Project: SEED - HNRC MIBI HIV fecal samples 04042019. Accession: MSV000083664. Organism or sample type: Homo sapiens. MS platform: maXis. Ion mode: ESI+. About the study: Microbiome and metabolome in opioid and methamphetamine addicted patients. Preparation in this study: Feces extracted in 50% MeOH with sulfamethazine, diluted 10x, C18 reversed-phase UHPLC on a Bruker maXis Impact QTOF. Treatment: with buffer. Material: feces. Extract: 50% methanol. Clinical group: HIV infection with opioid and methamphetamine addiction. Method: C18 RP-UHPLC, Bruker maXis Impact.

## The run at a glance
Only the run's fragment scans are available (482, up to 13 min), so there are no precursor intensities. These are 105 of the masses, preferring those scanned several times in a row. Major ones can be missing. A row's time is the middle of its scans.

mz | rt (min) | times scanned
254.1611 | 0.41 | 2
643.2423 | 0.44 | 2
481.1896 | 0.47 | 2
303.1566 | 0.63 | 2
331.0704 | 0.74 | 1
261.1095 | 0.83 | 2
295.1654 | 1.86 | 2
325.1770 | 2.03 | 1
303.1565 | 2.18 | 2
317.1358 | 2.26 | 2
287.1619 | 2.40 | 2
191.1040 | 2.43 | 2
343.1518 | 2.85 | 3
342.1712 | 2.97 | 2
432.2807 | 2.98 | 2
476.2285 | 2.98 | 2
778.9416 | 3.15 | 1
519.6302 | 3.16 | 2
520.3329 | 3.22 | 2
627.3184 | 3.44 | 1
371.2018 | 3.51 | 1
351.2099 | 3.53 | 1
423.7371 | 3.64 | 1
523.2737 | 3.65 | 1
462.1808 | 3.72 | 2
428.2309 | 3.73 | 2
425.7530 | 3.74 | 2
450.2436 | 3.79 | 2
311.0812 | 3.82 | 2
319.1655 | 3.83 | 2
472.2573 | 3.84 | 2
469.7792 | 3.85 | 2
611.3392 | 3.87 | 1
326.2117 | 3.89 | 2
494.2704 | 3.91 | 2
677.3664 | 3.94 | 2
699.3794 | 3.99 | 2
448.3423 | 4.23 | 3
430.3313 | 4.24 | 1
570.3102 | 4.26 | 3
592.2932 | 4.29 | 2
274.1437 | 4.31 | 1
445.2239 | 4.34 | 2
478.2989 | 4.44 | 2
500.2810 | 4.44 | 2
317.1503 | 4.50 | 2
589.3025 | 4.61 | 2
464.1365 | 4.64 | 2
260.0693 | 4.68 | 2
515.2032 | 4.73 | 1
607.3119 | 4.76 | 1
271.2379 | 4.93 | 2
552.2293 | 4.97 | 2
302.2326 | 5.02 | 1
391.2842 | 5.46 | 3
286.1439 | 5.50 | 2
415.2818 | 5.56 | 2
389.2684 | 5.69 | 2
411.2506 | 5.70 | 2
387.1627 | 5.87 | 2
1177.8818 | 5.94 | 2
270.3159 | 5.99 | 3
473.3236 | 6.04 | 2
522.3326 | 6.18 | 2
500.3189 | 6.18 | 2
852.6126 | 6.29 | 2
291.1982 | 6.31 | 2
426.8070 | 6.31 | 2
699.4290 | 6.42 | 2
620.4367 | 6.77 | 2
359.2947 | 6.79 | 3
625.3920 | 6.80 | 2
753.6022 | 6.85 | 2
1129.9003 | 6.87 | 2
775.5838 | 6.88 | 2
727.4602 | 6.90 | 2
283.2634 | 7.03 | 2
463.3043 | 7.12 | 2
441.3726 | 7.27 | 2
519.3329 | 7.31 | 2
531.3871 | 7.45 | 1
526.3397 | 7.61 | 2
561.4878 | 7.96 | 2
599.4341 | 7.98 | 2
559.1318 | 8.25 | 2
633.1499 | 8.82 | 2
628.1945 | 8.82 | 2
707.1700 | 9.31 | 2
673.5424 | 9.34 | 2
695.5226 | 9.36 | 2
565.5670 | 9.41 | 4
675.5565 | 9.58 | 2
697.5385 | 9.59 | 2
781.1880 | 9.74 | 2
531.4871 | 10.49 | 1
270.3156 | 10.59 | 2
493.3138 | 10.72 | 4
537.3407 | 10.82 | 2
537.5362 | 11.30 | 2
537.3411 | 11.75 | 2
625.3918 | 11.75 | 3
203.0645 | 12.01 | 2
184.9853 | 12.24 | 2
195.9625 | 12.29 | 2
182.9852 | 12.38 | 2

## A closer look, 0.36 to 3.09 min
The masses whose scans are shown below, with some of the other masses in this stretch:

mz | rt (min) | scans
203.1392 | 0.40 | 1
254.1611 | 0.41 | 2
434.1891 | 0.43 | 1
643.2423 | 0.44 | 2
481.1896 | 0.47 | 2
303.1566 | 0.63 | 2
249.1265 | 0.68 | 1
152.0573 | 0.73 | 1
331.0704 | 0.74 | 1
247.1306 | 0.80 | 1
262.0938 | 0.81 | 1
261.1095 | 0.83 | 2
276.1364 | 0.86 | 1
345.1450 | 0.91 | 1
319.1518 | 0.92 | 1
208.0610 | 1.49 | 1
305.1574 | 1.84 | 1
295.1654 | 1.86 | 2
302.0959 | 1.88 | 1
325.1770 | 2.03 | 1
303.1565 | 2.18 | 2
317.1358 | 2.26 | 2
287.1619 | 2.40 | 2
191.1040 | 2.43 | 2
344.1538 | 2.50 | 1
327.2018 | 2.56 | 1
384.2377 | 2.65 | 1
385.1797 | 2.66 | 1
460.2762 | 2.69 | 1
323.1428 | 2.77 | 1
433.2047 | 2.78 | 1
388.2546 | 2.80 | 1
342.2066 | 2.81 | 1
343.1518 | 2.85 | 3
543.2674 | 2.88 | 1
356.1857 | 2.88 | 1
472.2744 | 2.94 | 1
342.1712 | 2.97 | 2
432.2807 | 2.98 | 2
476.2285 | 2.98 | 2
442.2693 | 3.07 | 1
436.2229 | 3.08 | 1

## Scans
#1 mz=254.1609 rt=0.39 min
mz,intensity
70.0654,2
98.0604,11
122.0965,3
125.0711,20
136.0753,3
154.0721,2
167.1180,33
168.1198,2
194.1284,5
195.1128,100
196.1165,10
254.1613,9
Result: Tentatively Verpacamide A, NC(N)=NCCCC1NC(=O)C2CCCN2C1=O or a related isomer (C11H19N5O2, [M+H]+). Class: Carboxylic acids and derivatives.
Peaks: m/z 98.0604 C5H8NO+; m/z 125.0711 C6H9N2O+; m/z 167.1180 C9H15N2O+ (loss of C2H5N3O); m/z 194.1284 C10H16N3O+ (loss of CH4N2O); m/z 195.1128 C10H15N2O2+ (loss of CH5N3); m/z 254.1613 C11H20N5O2+ (precursor)

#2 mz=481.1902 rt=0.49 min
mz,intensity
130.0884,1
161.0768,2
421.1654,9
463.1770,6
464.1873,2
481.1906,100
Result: Ion C18H34NaO13+, likely [M+Na]+ of C18H34O13; structure open. A better scan would help confirm this.
Peaks: m/z 421.1654 C16H30NaO11+ (loss of C2H4O2); m/z 463.1770 C18H32NaO12+ (loss of H2O); m/z 481.1906 C18H34NaO13+ (precursor)

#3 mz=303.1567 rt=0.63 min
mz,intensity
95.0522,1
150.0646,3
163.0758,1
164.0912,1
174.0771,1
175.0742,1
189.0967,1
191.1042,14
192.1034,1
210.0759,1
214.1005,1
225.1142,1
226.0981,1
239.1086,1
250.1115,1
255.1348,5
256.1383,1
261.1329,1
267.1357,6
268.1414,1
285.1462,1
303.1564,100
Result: Ion C14H19N6O2+, likely [M+H]+ of C14H18N6O2; structure open.
Peaks: m/z 163.0758 C10H11O2+; m/z 174.0771 C8H8N5+; m/z 191.1042 C8H11N6+; m/z 225.1142 C13H13N4+ (loss of CH6N2O2); m/z 226.0981 C13H12N3O+ (loss of CH7N3O); m/z 255.1348 C13H15N6+ (loss of CH4O2); m/z 267.1357 C14H15N6+ (loss of 2 H2O); m/z 285.1462 C14H17N6O+ (loss of H2O); m/z 303.1564 C14H19N6O2+ (precursor)
Structure candidates for C14H18N6O2 [M+H]+, most likely first: Nc1nc(NC2CC2)c2ncn(C=C3CC3(CO)CO)c2n1: 31%; C=CCNc1nc(N)nc2c1ncn2C=C1CC1(CO)CO: 5%; other: 64%

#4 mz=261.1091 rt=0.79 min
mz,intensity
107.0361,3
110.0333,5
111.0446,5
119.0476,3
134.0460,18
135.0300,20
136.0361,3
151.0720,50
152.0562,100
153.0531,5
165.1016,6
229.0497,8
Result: Ion C11H13N6O2+, likely [M+H]+ of C11H12N6O2; structure open.
Peaks: m/z 111.0446 C6H7O2+; m/z 134.0460 C5H4N5+; m/z 135.0300 C5H3N4O+; m/z 152.0562 C5H6N5O+; m/z 165.1016 C9H13N2O+ (loss of C2N4O)
Structure candidates for C11H12N6O2 [M+H]+, most likely first: Nc1nc(N)c2ncn(C3C=CC(C(=O)O)C3)c2n1 (in silico): 19%; other: 81%

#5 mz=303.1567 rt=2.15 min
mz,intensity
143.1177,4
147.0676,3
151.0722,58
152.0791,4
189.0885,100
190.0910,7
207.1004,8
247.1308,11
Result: Ion C14H19N6O2+, likely [M+H]+ of C14H18N6O2; structure open. Class: Nucleoside and nucleotide analogues.
Peaks: m/z 189.0885 C8H9N6+

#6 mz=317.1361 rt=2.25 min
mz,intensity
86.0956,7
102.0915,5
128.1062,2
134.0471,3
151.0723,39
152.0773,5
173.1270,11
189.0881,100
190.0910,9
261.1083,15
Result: Small ions: 102.0915 C5H12NO+, 86.0956 C5H12N+.

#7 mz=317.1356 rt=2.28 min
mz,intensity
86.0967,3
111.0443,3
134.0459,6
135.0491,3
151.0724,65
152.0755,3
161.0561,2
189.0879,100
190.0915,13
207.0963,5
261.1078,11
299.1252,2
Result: Formula candidates: C14H17N6O3+, score 0.58. If right, neutral C14H16N6O3, [M+H]+. Under C14H17N6O3+: assigned ions: 261.1078 C11H13N6O2+, 189.0879 C8H9N6+, 134.0459 C5H4N5+.

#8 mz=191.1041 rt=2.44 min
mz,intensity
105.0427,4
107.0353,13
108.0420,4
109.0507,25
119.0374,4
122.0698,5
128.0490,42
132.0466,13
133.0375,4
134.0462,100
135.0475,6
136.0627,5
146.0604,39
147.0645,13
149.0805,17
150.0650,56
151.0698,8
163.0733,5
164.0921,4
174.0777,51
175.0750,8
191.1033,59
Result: Ion C8H11N6+, likely [M+H]+ of C8H10N6; structure open. A better scan would help confirm this.
Peaks: m/z 107.0353 C4H3N4+ (loss of C4H8N2); m/z 109.0507 C4H5N4+ (loss of C4H6N2); m/z 134.0462 C5H4N5+ (loss of C3H7N); m/z 163.0733 C6H7N6+ (loss of C2H4); m/z 164.0921 C7H10N5+ (loss of HCN); m/z 174.0777 C8H8N5+ (loss of NH3); m/z 191.1033 C8H11N6+ (precursor)
Structure candidates for C8H10N6 [M+H]+, most likely first: 6-N-cyclopropyl-7H-purine-2,6-diamine, Nc1nc(NC2CC2)c2[nH]cnc2n1: 39%; 2-N-cyclopropyl-7H-purine-2,6-diamine, Nc1nc(NC2CC2)nc2nc[nH]c12: 6%; other: 55%

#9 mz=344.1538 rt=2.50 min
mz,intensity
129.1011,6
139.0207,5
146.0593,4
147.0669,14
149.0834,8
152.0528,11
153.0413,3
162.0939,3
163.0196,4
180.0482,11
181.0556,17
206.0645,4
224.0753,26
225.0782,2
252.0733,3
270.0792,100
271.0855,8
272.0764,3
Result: Ion formula probably C16H26NO5S+.
Peaks: m/z 139.0207 C7H7OS+; m/z 146.0593 C9H8NO+; m/z 147.0669 C9H9NO+•; m/z 152.0528 C8H10NS+; m/z 180.0482 C9H10NOS+; m/z 181.0556 C9H11NOS+•; m/z 270.0792 C12H16NO4S+ (loss of C4H10O)

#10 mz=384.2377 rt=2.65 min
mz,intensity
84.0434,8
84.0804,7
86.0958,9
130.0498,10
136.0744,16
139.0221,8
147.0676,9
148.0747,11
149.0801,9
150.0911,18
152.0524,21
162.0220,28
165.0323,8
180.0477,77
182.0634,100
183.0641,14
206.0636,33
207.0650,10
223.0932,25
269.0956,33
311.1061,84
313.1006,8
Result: Small ions: 150.0911 C9H12NO+, 130.0498 C5H8NO3+, 86.0958 C5H12N+, 84.0804 C5H10N+.

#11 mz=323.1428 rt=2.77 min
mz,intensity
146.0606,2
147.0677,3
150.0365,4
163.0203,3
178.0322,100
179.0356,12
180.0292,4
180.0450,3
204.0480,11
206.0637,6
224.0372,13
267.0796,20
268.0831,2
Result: Ion C16H23N2O3S+, likely [M+H]+ of C16H22N2O3S; structure open.
Peaks: m/z 178.0322 C9H8NOS+; m/z 204.0480 C11H10NOS+; m/z 206.0637 C11H12NOS+; m/z 224.0372 C10H10NO3S+ (loss of C6H13N); m/z 267.0796 C12H15N2O3S+ (loss of C4H8)

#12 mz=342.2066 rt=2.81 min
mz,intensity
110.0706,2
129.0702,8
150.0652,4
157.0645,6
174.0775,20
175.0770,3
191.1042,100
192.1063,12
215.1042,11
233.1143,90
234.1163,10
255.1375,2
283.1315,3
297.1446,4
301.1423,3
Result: Ion formula probably C21H28NO3+. Much of the strong signal is not assigned to this ion.

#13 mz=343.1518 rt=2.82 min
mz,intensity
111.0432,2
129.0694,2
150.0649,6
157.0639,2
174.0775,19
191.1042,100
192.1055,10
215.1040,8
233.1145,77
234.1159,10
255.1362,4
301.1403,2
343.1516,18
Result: Ion C16H19N6O3+, likely [M+H]+ of C16H18N6O3; structure open.
Peaks: m/z 174.0775 C8H8N5+; m/z 191.1042 C8H11N6+; m/z 215.1040 C10H11N6+; m/z 233.1145 C10H13N6O+; m/z 343.1516 C16H19N6O3+ (precursor)
Structure candidates for C16H18N6O3 [M+H]+, most likely first: CC(=O)Nc1nc(NC2CC2)c2ncn(C3C=CC(C(=O)O)C3)c2n1 (in silico): 18%; other: 82%

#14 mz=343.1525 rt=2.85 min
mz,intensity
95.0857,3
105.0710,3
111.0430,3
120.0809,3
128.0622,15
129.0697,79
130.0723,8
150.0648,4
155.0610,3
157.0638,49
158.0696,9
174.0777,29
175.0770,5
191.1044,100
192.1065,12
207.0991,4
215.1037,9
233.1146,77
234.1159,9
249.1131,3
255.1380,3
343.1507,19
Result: Ion C16H19N6O3+, likely [M+H]+ of C16H18N6O3; structure open.
Peaks: m/z 128.0622 C10H8+•; m/z 129.0697 C10H9+; m/z 157.0638 C11H9O+; m/z 174.0777 C8H8N5+; m/z 191.1044 C8H11N6+; m/z 215.1037 C10H11N6+; m/z 233.1146 C10H13N6O+; m/z 343.1507 C16H19N6O3+ (precursor)
Structure candidates for C16H18N6O3 [M+H]+, most likely first: CC(=O)Nc1nc(NC2CC2)c2ncn(C3C=CC(C(=O)O)C3)c2n1 (in silico): 18%; other: 82%

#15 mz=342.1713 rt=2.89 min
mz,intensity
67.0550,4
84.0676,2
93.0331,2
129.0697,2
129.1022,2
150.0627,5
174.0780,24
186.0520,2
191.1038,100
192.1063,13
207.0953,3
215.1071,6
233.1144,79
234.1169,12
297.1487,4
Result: Ion formula probably C20H24NO4+. A better scan would help confirm this. Much of the strong signal is not assigned to this ion.

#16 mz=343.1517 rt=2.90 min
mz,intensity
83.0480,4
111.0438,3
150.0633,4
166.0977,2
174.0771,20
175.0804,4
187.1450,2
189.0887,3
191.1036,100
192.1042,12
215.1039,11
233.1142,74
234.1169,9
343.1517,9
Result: Ion C16H19N6O3+, likely [M+H]+ of C16H18N6O3; structure open.
Peaks: m/z 174.0771 C8H8N5+; m/z 191.1036 C8H11N6+; m/z 215.1039 C10H11N6+; m/z 233.1142 C10H13N6O+; m/z 343.1517 C16H19N6O3+ (precursor)
Structure candidates for C16H18N6O3 [M+H]+, most likely first: CC(=O)Nc1nc(NC2CC2)c2ncn(C3C=CC(C(=O)O)C3)c2n1 (in silico): 18%; other: 82%

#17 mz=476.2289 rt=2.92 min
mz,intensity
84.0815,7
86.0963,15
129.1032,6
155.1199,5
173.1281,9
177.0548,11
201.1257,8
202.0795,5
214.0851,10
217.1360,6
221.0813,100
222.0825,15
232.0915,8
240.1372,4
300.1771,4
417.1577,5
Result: Small ions: 173.1281 C8H17N2O2+, 86.0963 C5H12N+.

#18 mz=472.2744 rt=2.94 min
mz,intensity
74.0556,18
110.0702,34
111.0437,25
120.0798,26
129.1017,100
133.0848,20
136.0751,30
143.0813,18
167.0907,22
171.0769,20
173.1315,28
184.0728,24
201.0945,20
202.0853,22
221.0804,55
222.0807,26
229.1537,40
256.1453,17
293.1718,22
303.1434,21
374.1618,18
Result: Small ions: 173.1315 C13H17+, 143.0813 C6H11N2O2+, 120.0798 C8H10N+. Commonly read as 120.0798 (phenylalanine immonium), though other structures fit.

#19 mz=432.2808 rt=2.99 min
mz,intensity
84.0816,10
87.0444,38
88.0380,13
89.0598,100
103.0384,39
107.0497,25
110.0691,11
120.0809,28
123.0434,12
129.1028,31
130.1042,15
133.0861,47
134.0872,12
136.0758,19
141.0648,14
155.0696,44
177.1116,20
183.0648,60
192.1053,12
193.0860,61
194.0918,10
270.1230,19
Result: Composition C18H42NO10+; not identified further. Class: Organooxygen compounds. A better scan would help confirm this.
Peaks: m/z 87.0444 C4H7O2+; m/z 89.0598 C4H9O2+; m/z 103.0384 C4H7O3+; m/z 107.0497 C7H7O+; m/z 123.0434 C7H7O2+; m/z 133.0861 C6H13O3+; m/z 155.0696 C8H11O3+; m/z 177.1116 C8H17O4+; m/z 183.0648 C9H11O4+; m/z 193.0860 C11H13O3+

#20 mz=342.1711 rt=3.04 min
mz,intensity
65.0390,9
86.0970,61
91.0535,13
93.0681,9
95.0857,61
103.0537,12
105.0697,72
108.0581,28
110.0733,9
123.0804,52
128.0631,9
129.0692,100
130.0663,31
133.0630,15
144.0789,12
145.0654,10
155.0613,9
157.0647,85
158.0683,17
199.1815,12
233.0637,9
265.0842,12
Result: Ion formula probably C20H24NO4+.
Peaks: m/z 65.0390 C5H5+; m/z 86.0970 C5H12N+; m/z 91.0535 C7H7+; m/z 95.0857 C7H11+; m/z 103.0537 C8H7+; m/z 105.0697 C8H9+; m/z 123.0804 C8H11O+; m/z 129.0692 C10H9+; m/z 145.0654 C10H9O+; m/z 157.0647 C11H9O+; m/z 265.0842 C17H13O3+

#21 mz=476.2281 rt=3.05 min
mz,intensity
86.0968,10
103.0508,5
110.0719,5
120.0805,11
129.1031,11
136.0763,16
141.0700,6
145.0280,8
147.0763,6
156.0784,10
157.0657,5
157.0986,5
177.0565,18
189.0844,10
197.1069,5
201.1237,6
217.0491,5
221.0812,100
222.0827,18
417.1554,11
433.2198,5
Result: Ion formula probably C25H34NO8+.
Peaks: m/z 86.0968 C5H12N+; m/z 120.0805 C8H10N+; m/z 136.0763 C8H10NO+; m/z 141.0700 C11H9+; m/z 145.0280 C9H5O2+; m/z 177.0565 C13H7N+•; m/z 217.0491 C12H9O4+; m/z 221.0812 C12H13O4+; m/z 417.1554 C22H25O8+ (loss of C3H9N); m/z 433.2198 C24H33O7+ (loss of HNCO)

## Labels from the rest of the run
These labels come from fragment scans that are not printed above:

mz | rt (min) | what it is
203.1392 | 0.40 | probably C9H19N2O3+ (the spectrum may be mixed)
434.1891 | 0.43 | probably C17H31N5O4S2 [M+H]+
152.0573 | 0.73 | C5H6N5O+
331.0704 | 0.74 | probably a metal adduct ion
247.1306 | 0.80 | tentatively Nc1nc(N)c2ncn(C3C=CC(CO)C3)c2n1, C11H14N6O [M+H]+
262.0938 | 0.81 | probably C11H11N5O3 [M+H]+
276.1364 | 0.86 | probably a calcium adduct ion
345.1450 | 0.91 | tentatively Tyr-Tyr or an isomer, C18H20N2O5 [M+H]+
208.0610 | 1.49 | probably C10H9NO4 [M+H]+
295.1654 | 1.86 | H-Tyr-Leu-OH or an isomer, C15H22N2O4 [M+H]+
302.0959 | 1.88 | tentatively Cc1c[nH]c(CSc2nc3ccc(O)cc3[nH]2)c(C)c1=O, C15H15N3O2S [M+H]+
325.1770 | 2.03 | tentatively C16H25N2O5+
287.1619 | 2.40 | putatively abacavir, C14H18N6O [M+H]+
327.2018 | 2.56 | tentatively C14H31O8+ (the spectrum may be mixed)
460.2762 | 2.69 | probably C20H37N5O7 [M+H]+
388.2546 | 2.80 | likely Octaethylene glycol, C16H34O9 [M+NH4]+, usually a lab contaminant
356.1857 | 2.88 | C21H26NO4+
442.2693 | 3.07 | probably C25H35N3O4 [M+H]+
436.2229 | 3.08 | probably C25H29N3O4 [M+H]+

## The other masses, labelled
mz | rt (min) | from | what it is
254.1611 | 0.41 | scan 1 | tentatively Verpacamide A or an isomer, C11H19N5O2 [M+H]+
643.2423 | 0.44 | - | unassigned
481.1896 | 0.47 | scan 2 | probably C18H34O13 [M+Na]+
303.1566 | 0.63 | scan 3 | probably C14H18N6O2 [M+H]+
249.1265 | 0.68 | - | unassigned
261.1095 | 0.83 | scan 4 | probably C11H12N6O2 [M+H]+
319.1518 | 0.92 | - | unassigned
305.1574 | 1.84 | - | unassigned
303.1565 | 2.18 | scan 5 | probably C14H18N6O2 [M+H]+
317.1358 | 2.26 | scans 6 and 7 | unassigned
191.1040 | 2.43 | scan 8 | probably C8H10N6 [M+H]+
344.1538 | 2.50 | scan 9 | tentatively C16H26NO5S+
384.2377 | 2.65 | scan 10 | unassigned
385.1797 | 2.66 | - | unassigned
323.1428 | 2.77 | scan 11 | probably C16H22N2O3S [M+H]+
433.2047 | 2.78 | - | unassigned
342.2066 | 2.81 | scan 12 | tentatively C21H28NO3+ (the spectrum may be mixed)
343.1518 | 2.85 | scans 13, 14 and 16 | probably C16H18N6O3 [M+H]+
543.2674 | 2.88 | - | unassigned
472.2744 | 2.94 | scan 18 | unassigned
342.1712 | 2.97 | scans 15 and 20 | tentatively C20H24NO4+ (the spectrum may be mixed)
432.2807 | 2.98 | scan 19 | probably C18H42NO10+
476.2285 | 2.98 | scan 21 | tentatively C25H34NO8+